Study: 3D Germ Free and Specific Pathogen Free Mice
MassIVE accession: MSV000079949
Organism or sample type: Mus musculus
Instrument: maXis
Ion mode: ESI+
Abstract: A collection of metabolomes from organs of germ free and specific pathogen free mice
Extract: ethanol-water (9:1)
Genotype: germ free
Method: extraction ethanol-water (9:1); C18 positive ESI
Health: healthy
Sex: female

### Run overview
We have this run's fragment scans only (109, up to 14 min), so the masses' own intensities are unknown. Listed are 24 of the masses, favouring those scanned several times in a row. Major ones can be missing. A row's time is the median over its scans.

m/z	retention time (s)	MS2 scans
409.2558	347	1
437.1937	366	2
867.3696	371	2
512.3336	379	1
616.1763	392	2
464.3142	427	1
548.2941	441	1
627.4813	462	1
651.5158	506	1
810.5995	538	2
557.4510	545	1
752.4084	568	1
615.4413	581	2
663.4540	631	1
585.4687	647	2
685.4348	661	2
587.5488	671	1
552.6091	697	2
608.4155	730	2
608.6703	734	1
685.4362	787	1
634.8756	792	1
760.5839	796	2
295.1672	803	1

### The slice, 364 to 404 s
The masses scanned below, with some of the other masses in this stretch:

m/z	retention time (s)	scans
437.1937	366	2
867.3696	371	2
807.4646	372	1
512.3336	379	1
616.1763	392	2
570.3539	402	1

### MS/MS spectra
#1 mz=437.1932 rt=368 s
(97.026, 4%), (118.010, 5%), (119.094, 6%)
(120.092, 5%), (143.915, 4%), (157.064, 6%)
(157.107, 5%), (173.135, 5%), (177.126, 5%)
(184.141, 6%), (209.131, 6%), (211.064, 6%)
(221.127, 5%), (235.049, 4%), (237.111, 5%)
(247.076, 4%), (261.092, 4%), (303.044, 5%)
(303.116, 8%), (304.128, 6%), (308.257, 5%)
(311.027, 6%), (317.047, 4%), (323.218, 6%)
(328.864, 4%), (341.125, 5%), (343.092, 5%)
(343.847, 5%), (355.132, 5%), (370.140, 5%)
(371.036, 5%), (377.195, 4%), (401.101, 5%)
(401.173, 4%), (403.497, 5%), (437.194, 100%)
Tentative composition C24H30NaO6+. A better scan would help confirm this.

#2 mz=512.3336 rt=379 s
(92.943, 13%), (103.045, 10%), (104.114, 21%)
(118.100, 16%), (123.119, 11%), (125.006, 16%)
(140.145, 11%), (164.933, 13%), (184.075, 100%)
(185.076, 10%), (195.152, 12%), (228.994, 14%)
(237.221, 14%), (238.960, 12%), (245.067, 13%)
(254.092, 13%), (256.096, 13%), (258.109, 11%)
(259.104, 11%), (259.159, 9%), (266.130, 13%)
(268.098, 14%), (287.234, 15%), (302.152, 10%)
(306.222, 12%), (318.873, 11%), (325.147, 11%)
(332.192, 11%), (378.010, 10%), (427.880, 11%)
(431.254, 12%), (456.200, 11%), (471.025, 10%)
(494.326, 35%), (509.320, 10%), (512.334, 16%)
Tentative composition C24H51NO8P+.

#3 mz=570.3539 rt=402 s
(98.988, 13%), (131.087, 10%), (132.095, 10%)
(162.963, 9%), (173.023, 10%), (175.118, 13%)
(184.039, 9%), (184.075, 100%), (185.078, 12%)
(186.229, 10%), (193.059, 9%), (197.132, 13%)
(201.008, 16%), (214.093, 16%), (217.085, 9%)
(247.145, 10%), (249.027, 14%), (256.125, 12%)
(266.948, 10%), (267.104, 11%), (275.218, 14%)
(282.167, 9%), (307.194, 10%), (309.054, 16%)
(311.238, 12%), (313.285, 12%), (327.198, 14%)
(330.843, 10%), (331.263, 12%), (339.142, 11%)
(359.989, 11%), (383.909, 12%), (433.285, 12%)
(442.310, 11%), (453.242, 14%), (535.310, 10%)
Composition C30H53NO7P+; not identified further. A better scan would help confirm this.

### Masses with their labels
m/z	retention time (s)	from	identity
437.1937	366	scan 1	tentatively C24H30NaO6+
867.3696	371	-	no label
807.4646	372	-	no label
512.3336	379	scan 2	tentatively C24H51NO8P+
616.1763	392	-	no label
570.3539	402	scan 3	probably C30H53NO7P+